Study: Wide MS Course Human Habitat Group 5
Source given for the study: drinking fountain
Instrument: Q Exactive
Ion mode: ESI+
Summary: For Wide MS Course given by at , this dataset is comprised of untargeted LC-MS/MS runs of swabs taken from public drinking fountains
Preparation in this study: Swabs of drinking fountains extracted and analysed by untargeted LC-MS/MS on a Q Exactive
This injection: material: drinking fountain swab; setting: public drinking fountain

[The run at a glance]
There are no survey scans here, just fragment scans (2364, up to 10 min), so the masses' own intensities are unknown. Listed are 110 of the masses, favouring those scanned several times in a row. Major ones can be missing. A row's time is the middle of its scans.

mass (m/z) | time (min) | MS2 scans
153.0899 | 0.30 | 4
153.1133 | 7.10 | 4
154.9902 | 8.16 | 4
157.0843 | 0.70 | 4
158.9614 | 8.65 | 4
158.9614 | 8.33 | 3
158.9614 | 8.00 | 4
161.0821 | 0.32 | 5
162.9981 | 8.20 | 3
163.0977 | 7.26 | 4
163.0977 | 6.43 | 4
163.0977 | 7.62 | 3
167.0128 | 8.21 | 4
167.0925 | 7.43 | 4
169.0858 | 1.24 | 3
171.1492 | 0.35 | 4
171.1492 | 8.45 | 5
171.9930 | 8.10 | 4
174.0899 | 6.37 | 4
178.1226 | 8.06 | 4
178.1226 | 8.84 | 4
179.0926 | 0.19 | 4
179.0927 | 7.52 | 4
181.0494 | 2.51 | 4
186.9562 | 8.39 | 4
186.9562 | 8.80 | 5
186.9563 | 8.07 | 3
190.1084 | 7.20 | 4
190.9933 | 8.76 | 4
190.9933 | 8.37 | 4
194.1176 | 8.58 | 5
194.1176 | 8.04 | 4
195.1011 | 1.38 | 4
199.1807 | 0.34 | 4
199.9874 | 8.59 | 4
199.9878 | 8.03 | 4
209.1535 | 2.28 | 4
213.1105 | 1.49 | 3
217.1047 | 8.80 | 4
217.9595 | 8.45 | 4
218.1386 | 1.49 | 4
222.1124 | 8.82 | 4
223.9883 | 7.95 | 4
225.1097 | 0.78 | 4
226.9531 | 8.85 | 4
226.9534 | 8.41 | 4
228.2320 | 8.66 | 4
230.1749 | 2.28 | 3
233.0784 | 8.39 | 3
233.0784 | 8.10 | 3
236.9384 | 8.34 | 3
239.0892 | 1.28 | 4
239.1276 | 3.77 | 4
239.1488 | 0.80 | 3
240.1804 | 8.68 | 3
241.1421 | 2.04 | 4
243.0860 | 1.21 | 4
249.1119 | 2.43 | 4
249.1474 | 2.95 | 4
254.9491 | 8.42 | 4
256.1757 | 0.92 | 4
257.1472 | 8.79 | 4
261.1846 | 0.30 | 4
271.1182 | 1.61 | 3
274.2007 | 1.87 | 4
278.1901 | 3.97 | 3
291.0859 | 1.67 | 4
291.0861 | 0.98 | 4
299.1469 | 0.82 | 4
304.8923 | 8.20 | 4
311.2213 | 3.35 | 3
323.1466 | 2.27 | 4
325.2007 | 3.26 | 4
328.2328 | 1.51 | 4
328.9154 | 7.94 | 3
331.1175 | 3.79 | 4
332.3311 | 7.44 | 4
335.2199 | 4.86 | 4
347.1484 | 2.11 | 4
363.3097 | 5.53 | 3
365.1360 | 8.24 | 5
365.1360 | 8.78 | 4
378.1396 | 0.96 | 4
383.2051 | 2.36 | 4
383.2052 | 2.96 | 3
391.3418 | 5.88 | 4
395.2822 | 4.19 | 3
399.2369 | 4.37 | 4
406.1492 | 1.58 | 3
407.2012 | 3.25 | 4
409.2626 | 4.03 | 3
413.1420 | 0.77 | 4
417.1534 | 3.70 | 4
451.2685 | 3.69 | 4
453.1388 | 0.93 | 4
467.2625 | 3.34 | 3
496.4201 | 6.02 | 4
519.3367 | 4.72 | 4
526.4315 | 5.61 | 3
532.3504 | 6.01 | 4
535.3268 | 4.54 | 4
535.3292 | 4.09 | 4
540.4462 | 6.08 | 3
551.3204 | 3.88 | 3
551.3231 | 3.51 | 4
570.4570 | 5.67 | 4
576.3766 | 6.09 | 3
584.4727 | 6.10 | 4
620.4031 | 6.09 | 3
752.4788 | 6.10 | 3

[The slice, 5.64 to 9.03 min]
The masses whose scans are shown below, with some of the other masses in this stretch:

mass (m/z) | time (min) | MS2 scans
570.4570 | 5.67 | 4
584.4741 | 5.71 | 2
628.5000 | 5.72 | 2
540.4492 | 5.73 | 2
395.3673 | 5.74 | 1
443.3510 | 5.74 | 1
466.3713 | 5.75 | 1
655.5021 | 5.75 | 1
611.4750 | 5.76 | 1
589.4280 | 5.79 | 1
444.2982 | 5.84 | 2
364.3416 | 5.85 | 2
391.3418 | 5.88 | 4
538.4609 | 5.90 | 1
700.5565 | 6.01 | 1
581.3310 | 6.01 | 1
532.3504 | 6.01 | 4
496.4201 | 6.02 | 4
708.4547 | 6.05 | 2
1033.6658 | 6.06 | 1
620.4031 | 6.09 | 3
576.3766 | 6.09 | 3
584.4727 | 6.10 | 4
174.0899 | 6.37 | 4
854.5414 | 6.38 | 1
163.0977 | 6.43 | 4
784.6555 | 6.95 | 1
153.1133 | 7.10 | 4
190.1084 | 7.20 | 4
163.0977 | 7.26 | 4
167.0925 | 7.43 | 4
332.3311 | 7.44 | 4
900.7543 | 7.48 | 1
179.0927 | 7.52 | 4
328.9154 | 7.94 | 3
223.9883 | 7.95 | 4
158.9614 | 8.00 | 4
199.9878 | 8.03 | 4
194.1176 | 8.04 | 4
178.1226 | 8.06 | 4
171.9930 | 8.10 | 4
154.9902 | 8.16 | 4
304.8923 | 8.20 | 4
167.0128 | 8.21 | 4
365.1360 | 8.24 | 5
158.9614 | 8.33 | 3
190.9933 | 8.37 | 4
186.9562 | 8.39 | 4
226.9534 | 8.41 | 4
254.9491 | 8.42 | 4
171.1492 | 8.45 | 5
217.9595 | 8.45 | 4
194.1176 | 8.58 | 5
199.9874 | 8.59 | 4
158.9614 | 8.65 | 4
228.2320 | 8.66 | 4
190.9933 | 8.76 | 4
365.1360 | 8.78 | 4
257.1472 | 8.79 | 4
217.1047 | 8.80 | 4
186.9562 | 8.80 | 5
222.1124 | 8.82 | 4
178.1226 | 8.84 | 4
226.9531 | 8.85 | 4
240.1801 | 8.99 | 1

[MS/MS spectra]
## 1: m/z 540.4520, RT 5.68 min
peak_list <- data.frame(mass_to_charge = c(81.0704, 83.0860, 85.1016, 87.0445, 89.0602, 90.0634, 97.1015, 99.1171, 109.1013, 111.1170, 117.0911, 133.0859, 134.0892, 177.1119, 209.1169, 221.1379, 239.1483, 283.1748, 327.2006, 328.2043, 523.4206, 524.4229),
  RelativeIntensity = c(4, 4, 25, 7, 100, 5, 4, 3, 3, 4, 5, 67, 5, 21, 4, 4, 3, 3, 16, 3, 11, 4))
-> Low-mass fragments fit 133.0859 C6H13O3+, 117.0911 C6H13O2+, 89.0602 C4H9O2+, 87.0445 C4H7O2+, 85.1016 C6H13+. Possible markers: 133.0859 (polyethylene glycol unit), 89.0602 (polyethylene glycol unit). Formula: undetermined. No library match.

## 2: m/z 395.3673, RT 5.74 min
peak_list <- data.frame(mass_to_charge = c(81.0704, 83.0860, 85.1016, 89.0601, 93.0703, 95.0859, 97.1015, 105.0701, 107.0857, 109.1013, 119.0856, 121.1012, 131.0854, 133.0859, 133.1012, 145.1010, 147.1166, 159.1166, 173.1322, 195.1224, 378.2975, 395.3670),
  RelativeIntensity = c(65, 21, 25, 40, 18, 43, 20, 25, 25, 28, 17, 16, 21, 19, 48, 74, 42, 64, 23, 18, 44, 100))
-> Ion formula probably C29H47+.
Candidates, with the chance of each:
Ikshusterol, CCC(CCC(C)C1CCC2C3C(O)C=C4CC(O)CCC4(C)C3CCC12C)C(C)C as [M+H-2H2O]+, p=0.19
Stigmast-4-ene-3,6-diol, CCC(CCC(C)C1CCC2C3CC(O)C4=CC(O)CCC4(C)C3CCC12C)C(C)C as [M+H-2H2O]+, p=0.04
CCC(CCC(C)C1CCC2C3C=CC4=CC=CCC4(C)C3CCC12C)C(C)C as [M+H]+, p=0.04
other, p=0.73
Peak assignments:
81.0704: C6H9+
83.0860: C6H11+
85.1016: C6H13+
93.0703: C7H9+
95.0859: C7H11+
97.1015: C7H13+
105.0701: C8H9+
107.0857: C8H11+
109.1013: C8H13+
119.0856: C9H11+
121.1012: C9H13+
131.0854: C10H11+
133.1012: C10H13+
145.1010: C11H13+
147.1166: C11H15+
159.1166: C12H15+
173.1322: C13H17+
395.3670: C29H47+ precursor

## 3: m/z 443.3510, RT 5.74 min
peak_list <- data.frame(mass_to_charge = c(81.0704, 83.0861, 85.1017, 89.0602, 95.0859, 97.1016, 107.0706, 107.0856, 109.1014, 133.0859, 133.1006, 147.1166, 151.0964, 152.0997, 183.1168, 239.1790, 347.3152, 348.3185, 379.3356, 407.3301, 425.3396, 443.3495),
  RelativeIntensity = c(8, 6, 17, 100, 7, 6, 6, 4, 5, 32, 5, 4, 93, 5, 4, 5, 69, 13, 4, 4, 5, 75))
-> Ion formula probably C29H47O3+. This spectrum alone may not be enough to confirm it.

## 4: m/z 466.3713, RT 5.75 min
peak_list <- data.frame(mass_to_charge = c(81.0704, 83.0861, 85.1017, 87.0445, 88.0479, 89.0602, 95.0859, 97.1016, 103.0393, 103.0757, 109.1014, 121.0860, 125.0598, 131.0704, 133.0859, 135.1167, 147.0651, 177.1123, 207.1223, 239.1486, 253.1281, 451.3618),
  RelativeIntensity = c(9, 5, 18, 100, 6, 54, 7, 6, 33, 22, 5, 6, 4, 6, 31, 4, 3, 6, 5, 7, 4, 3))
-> Ion formula probably C24H52NO7+.
Candidates for C24H48O7 [M+NH4]+, with the chance of each:
CCCCCCCCCCCCCCOCCOCCOCCOCCOCC(=O)O, p=0.31
other, p=0.69
Peak assignments:
81.0704: C6H9+
83.0861: C6H11+
85.1017: C6H13+
87.0445: C4H7O2+
95.0859: C7H11+
97.1016: C7H13+
103.0393: C4H7O3+
103.0757: C5H11O2+
109.1014: C8H13+
121.0860: C5H13O3+
131.0704: C6H11O3+
207.1223: C9H19O5+
239.1486: C10H23O6+

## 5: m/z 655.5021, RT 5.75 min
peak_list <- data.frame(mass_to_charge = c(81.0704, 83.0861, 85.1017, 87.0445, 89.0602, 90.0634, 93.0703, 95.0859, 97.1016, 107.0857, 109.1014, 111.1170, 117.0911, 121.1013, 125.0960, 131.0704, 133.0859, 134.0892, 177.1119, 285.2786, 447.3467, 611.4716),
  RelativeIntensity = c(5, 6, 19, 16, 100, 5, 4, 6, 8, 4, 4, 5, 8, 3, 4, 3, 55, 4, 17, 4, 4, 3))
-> Ion formula probably C34H71O11+. This ion alone may not settle the call.
Peak assignments:
81.0704: C6H9+
83.0861: C6H11+
85.1017: C6H13+
87.0445: C4H7O2+
89.0602: C4H9O2+
95.0859: C7H11+
97.1016: C7H13+
107.0857: C8H11+
109.1014: C8H13+
111.1170: C8H15+
117.0911: C6H13O2+
133.0859: C6H13O3+
177.1119: C8H17O4+

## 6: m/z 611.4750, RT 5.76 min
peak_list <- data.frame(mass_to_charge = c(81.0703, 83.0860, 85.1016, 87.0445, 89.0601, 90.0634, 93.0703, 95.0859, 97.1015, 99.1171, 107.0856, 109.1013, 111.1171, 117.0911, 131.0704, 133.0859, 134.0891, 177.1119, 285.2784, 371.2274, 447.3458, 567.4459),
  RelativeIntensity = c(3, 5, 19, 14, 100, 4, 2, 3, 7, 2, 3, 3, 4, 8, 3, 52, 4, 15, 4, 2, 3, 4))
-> Low-mass fragments fit 133.0859 C6H13O3+, 117.0911 C6H13O2+, 97.1015 C7H13+, 89.0601 C4H9O2+, 87.0445 C4H7O2+, 85.1016 C6H13+. Possible markers: 133.0859 (polyethylene glycol unit), 89.0601 (polyethylene glycol unit). Formula: undetermined. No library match.

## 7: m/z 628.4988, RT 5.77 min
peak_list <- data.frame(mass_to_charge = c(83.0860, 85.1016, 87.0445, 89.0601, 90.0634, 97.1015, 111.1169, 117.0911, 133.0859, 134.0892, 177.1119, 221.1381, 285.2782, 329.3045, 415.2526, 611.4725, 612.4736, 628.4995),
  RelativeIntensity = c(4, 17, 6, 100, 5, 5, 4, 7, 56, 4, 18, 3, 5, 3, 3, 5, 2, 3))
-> Tentatively CCCCCCCCCCCCCCOCCOCCOCCOCCOCCOCCOCCOCCOCCO or a related isomer (C32H66O10, [M+NH4]+). Likely class: Organooxygen compounds.
Peak assignments:
85.1016: C6H13+
87.0445: C4H7O2+
89.0601: C4H9O2+
97.1015: C7H13+
117.0911: C6H13O2+
133.0859: C6H13O3+
177.1119: C8H17O4+
285.2782: C18H37O2+
611.4725: C32H67O10+
628.4995: C32H70NO10+ precursor

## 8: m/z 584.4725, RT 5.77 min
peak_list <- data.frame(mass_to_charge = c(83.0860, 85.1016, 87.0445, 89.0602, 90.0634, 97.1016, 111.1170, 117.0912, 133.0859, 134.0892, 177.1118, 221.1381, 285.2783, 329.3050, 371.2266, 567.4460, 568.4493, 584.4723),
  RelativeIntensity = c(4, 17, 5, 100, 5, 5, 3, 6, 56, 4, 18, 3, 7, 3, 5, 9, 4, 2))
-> Tentatively CCCCCCCCCCCCCCOCCOCCOCCOCCOCCOCCOCCOCCO or a related isomer (C30H62O9, [M+NH4]+). Likely class: Organooxygen compounds.
Peak assignments:
85.1016: C6H13+
87.0445: C4H7O2+
89.0602: C4H9O2+
97.1016: C7H13+
117.0912: C6H13O2+
133.0859: C6H13O3+
177.1118: C8H17O4+
285.2783: C18H37O2+
371.2266: C16H35O9+
567.4460: C30H63O9+
584.4723: C30H66NO9+ precursor

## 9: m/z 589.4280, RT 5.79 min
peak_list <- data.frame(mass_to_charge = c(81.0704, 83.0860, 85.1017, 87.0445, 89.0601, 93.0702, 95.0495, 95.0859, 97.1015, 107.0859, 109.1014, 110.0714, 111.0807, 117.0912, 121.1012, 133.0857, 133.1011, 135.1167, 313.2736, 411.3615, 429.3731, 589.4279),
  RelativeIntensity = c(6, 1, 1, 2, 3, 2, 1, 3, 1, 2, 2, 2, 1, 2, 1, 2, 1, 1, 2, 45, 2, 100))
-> Appears at about the same time as scan 8, and together they fit one molecule, C30H62O9, as [M+NH4]+ there and [M+Na]+ here. Tentatively CCCCCCCCCCCCCCOCCOCCOCCOCCOCCOCCOCCOCCO or a related isomer (C30H62O9, [M+Na]+). This ion alone may not settle the call.
Peak assignments:
81.0704: C6H9+
89.0601: C4H9O2+
95.0859: C7H11+
109.1014: C8H13+
117.0912: C6H13O2+
313.2736: C19H37O3+
429.3731: C29H49O2+
589.4279: C30H62NaO9+ precursor

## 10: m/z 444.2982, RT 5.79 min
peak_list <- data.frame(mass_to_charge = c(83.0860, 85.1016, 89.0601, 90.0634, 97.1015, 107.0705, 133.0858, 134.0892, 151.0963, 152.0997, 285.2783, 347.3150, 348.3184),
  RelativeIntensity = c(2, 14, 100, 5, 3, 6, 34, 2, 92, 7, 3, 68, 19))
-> [M+NH4]+ of C20H42O7S; probably 2-[2-(2-tetradecoxyethoxy)ethoxy]ethyl hydrogen sulfate, CCCCCCCCCCCCCCOCCOCCOCCOS(=O)(=O)O or a near isomer.
Peak assignments:
85.1016: C6H13+
89.0601: C4H9O2+
107.0705: C4H11O3+
133.0858: C6H13O3+
151.0963: C6H15O4+
347.3150: C20H43O4+

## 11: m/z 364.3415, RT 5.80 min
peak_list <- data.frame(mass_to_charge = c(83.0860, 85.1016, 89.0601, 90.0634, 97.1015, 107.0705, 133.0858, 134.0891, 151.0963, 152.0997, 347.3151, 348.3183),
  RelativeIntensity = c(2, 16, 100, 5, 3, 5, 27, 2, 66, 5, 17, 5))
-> Tentatively 2-[2-(2-tetradecoxyethoxy)ethoxy]ethanol, CCCCCCCCCCCCCCOCCOCCOCCO or a related isomer (C20H42O4, [M+NH4]+).
Peak assignments:
85.1016: C6H13+
107.0705: C4H11O3+
151.0963: C6H15O4+
347.3151: C20H43O4+

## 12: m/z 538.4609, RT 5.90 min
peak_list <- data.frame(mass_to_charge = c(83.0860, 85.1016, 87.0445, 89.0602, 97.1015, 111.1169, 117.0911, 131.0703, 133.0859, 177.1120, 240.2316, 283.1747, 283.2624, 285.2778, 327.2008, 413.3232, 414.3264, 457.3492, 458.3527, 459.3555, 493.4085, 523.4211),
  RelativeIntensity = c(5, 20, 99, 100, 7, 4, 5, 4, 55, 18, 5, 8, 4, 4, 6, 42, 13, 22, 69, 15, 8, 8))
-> Low-mass fragments fit 133.0859 C6H13O3+, 117.0911 C6H13O2+, 97.1015 C7H13+, 89.0602 C4H9O2+, 87.0445 C4H7O2+, 85.1016 C6H13+, 83.0860 C6H11+. Possible markers: 133.0859 (polyethylene glycol unit), 89.0602 (polyethylene glycol unit). Formula: undetermined. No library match.

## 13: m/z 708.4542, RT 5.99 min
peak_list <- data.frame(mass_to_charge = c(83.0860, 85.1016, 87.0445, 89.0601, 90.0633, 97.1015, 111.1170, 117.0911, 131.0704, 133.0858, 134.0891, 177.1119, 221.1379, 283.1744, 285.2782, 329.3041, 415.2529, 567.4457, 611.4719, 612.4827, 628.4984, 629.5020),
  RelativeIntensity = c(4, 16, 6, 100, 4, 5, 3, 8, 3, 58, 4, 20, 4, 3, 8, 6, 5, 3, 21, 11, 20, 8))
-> Ion C32H70NO13S+, likely [M+NH4]+ of C32H66O13S; structure open.
Candidates for C32H66O13S [M+NH4]+, with the chance of each:
CCCCCCCCCCCCCCOCCOCCOCCOCCOCCOCCOCCOCCOCCOS(=O)(=O)O, p=0.50
other, p=0.50
Peak assignments:
83.0860: C6H11+
85.1016: C6H13+
87.0445: C4H7O2+
89.0601: C4H9O2+
97.1015: C7H13+
117.0911: C6H13O2+
133.0858: C6H13O3+
177.1119: C8H17O4+
221.1379: C10H21O5+
285.2782: C18H37O2+
329.3041: C20H41O3+
415.2529: C18H39O10+
611.4719: C32H67O10+

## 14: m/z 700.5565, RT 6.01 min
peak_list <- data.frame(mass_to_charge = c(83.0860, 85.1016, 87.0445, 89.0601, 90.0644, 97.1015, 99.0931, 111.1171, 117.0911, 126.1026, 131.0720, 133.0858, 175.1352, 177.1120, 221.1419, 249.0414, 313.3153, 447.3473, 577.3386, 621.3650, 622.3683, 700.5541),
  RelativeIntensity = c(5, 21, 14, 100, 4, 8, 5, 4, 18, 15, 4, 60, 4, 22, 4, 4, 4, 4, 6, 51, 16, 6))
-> Ion C36H78NO11+, likely [M+NH4]+ of C36H74O11; structure open. Likely class: Organooxygen compounds. A better scan would help confirm this.
Candidates for C36H74O11 [M+NH4]+, with the chance of each:
CCCCCCCCCCCCCCCCOCCOCCOCCOCCOCCOCCOCCOCCOCCOCCO, p=0.45
other, p=0.55
Peak assignments:
83.0860: C6H11+
85.1016: C6H13+
87.0445: C4H7O2+
89.0601: C4H9O2+
97.1015: C7H13+
111.1171: C8H15+
117.0911: C6H13O2+
133.0858: C6H13O3+
177.1120: C8H17O4+
700.5541: C36H78NO11+ precursor

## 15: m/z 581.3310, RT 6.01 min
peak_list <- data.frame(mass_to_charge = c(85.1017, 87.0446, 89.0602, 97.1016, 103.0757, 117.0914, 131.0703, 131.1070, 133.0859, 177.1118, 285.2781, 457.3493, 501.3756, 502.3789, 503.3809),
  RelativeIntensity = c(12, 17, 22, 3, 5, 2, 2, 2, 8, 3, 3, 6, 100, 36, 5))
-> Tentatively CCCCCCCCCCCCCCOCCOCCOCCOCCOCCOCCOS(=O)(=O)O or a related isomer (C26H54O10S, [M+Na]+).
Peak assignments:
85.1017: C6H13+
87.0446: C4H7O2+
89.0602: C4H9O2+
103.0757: C5H11O2+
133.0859: C6H13O3+
457.3493: C24H50NaO6+
501.3756: C26H54NaO7+

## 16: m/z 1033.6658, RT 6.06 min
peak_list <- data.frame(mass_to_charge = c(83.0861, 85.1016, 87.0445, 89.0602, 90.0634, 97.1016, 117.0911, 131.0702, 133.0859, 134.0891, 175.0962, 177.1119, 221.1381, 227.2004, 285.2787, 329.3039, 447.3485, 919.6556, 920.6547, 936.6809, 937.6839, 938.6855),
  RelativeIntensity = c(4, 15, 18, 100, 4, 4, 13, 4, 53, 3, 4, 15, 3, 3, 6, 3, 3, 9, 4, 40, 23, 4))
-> Low-mass fragments fit 133.0859 C6H13O3+, 117.0911 C6H13O2+, 89.0602 C4H9O2+, 87.0445 C4H7O2+, 85.1016 C6H13+. Possible markers: 133.0859 (polyethylene glycol unit), 89.0602 (polyethylene glycol unit). Formula: undetermined. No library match.

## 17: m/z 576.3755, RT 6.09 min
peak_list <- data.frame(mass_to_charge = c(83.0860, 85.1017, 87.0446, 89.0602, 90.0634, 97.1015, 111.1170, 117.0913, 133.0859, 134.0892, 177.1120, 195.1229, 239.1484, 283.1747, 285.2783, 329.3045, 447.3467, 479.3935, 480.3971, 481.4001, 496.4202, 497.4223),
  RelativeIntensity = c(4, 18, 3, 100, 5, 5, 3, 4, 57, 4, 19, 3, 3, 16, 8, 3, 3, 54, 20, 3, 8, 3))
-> Appears at about the same time as scan 15, and the two masses fit one molecule, C26H54O10S, as [M+Na]+ there and [M+NH4]+ here. Tentatively CCCCCCCCCCCCCCOCCOCCOCCOCCOCCOCCOS(=O)(=O)O or a related isomer (C26H54O10S, [M+NH4]+).
Peak assignments:
83.0860: C6H11+
85.1017: C6H13+
89.0602: C4H9O2+
97.1015: C7H13+
117.0913: C6H13O2+
133.0859: C6H13O3+
177.1120: C8H17O4+
283.1747: C12H27O7+
285.2783: C18H37O2+
479.3935: C26H55O7+

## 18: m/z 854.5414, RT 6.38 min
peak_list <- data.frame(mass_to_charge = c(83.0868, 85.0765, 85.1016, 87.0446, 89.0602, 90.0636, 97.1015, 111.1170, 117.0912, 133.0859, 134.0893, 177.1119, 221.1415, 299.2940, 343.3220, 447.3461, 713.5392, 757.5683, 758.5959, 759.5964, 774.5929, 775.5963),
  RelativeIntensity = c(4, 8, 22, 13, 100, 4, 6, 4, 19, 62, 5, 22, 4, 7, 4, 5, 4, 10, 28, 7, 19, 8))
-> Low-mass fragments fit 133.0859 C6H13O3+, 117.0912 C6H13O2+, 97.1015 C7H13+, 89.0602 C4H9O2+, 87.0446 C4H7O2+, 85.1016 C6H13+, 85.0765 C4H9N2+. Possible markers: 133.0859 (polyethylene glycol unit), 89.0602 (polyethylene glycol unit). Formula: undetermined. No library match.

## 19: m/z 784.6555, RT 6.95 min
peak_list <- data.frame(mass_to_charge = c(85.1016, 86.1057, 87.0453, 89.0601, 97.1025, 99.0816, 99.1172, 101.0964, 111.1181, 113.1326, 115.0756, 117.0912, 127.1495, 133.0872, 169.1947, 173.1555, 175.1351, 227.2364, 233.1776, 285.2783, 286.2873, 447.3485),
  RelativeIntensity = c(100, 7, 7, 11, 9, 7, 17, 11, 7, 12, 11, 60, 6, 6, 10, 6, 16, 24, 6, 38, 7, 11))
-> Low-mass fragments fit 169.1947 C12H25+, 117.0912 C6H13O2+, 115.0756 C6H11O2+, 113.1326 C8H17+, 101.0964 C6H13O+, 99.1172 C7H15+, 89.0601 C4H9O2+, 85.1016 C6H13+. Formula: undetermined. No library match.

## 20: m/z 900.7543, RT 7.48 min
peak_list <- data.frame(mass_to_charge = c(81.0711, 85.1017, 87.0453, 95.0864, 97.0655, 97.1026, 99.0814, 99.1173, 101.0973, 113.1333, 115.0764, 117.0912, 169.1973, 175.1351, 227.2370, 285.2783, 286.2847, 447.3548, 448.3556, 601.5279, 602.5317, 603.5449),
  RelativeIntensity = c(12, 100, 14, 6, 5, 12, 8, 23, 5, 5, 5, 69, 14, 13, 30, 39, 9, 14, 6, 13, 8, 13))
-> Low-mass fragments fit 117.0912 C6H13O2+, 99.1173 C7H15+, 85.1017 C6H13+. Formula: undetermined. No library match.

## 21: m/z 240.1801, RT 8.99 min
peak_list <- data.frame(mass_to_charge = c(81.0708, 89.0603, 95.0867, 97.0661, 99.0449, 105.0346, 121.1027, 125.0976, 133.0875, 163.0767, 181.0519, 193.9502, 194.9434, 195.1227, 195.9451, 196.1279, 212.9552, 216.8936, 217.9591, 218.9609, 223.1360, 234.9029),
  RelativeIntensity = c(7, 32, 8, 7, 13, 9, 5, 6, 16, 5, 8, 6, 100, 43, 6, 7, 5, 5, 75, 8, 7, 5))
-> Ion C10H26NO5+, likely [M+NH4]+ of C10H22O5; structure open. Some main peaks are unassigned, so the spectrum may be mixed.

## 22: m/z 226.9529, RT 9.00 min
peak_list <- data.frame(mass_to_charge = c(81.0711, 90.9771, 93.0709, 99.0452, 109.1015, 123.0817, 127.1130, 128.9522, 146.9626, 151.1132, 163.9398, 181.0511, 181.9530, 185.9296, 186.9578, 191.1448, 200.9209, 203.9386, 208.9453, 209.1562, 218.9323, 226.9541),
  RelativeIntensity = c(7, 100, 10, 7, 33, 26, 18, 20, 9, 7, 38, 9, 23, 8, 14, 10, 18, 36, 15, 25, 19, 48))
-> Likely salt cluster ion. A better scan would help confirm this.

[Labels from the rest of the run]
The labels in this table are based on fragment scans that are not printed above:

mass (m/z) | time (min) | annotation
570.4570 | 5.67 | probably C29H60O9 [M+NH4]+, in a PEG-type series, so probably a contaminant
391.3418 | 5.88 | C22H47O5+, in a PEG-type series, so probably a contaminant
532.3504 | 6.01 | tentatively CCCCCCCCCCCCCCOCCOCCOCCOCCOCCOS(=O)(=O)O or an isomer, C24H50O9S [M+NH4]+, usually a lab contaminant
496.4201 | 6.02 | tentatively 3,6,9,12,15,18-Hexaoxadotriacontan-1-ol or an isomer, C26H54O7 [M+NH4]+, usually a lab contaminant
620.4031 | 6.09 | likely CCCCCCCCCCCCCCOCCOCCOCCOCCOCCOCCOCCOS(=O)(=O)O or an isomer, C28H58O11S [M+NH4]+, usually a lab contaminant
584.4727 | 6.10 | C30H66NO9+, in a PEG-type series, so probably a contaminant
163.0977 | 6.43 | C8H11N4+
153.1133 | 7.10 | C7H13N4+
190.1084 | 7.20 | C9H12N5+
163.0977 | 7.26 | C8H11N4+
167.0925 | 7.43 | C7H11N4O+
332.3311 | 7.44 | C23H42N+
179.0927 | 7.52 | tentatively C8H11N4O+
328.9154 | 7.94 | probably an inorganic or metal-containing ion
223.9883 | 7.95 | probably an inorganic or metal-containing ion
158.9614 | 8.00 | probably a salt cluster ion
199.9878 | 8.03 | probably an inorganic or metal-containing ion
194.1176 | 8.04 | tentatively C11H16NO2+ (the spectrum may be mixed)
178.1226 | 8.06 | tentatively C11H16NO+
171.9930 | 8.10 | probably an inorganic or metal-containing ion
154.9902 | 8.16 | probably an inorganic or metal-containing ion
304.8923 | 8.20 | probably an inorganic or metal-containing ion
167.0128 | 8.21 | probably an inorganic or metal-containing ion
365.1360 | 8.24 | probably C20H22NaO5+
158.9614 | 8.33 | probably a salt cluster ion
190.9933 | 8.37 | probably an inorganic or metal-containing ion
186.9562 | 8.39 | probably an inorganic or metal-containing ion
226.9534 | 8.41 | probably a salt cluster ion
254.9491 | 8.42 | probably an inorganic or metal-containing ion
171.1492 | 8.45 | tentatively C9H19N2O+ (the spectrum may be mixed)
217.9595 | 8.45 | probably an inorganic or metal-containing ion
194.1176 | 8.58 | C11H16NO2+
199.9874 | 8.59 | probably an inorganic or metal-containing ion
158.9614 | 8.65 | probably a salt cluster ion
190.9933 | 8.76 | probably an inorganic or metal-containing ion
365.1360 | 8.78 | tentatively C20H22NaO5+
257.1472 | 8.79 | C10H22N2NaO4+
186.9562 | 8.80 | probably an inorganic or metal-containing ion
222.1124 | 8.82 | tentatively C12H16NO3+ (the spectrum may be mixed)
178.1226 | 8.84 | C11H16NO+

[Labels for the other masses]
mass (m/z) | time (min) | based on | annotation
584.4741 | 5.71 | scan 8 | tentatively CCCCCCCCCCCCCCOCCOCCOCCOCCOCCOCCOCCOCCO or an isomer, C30H62O9 [M+NH4]+, usually a lab contaminant
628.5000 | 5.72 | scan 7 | tentatively CCCCCCCCCCCCCCOCCOCCOCCOCCOCCOCCOCCOCCOCCO or an isomer, C32H66O10 [M+NH4]+, usually a lab contaminant
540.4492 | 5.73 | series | likely an ethoxylated polymer, in a series 44.026 Da apart in neutral mass
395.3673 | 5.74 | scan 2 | tentatively C29H47+
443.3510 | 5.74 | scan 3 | tentatively C29H47O3+
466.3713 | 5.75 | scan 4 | tentatively C24H52NO7+
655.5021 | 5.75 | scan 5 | tentatively C34H71O11+
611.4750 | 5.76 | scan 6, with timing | probably [M+H]+ of the molecule that gives 628.5000 (tentatively CCCCCCCCCCCCCCOCCOCCOCCOCCOCCOCCOCCOCCOCCO or an isomer), usually a lab contaminant
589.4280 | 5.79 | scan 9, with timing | probably [M+Na]+ of the molecule that gives 584.4741 (tentatively CCCCCCCCCCCCCCOCCOCCOCCOCCOCCOCCOCCOCCO or an isomer), usually a lab contaminant
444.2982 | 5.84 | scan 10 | likely 2-[2-(2-tetradecoxyethoxy)ethoxy]ethyl hydrogen sulfate or an isomer, C20H42O7S [M+NH4]+, usually a lab contaminant
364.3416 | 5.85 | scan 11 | tentatively 2-[2-(2-tetradecoxyethoxy)ethoxy]ethanol or an isomer, C20H42O4 [M+NH4]+, usually a lab contaminant
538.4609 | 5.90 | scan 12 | not assigned
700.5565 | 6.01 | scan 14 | probably C36H74O11 [M+NH4]+, in a PEG-type series, so probably a contaminant
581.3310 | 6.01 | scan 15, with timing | probably [M+Na]+ of the molecule that gives 576.3766 (tentatively CCCCCCCCCCCCCCOCCOCCOCCOCCOCCOCCOS(=O)(=O)O or an isomer), usually a lab contaminant
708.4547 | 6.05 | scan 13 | probably C32H66O13S [M+NH4]+, in a PEG-type series, so probably a contaminant
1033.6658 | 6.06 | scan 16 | not assigned
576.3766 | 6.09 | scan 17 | tentatively CCCCCCCCCCCCCCOCCOCCOCCOCCOCCOCCOS(=O)(=O)O or an isomer, C26H54O10S [M+NH4]+, usually a lab contaminant
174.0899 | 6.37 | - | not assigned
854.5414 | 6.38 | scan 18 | not assigned
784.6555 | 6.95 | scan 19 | not assigned
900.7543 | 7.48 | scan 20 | not assigned
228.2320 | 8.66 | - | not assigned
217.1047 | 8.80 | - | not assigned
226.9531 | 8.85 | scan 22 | probably a salt cluster ion
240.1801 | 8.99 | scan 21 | probably C10H22O5 [M+NH4]+ (the spectrum may be mixed)

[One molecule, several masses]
- At 5.71 min, 2 masses probably come from one molecule, tentatively CCCCCCCCCCCCCCOCCOCCOCCOCCOCCOCCOCCOCCO or an isomer (C30H62O9), usually a lab contaminant: 584.4741 [M+NH4]+ and 589.4280 [M+Na]+.
- At 5.72 min, 2 masses probably come from one molecule, tentatively CCCCCCCCCCCCCCOCCOCCOCCOCCOCCOCCOCCOCCOCCO or an isomer (C32H66O10), usually a lab contaminant: 628.5000 [M+NH4]+ and 611.4750 [M+H]+.
- At 6.09 min, 2 masses probably come from one molecule, tentatively CCCCCCCCCCCCCCOCCOCCOCCOCCOCCOCCOS(=O)(=O)O or an isomer (C26H54O10S), usually a lab contaminant: 576.3766 [M+NH4]+ and 581.3310 [M+Na]+.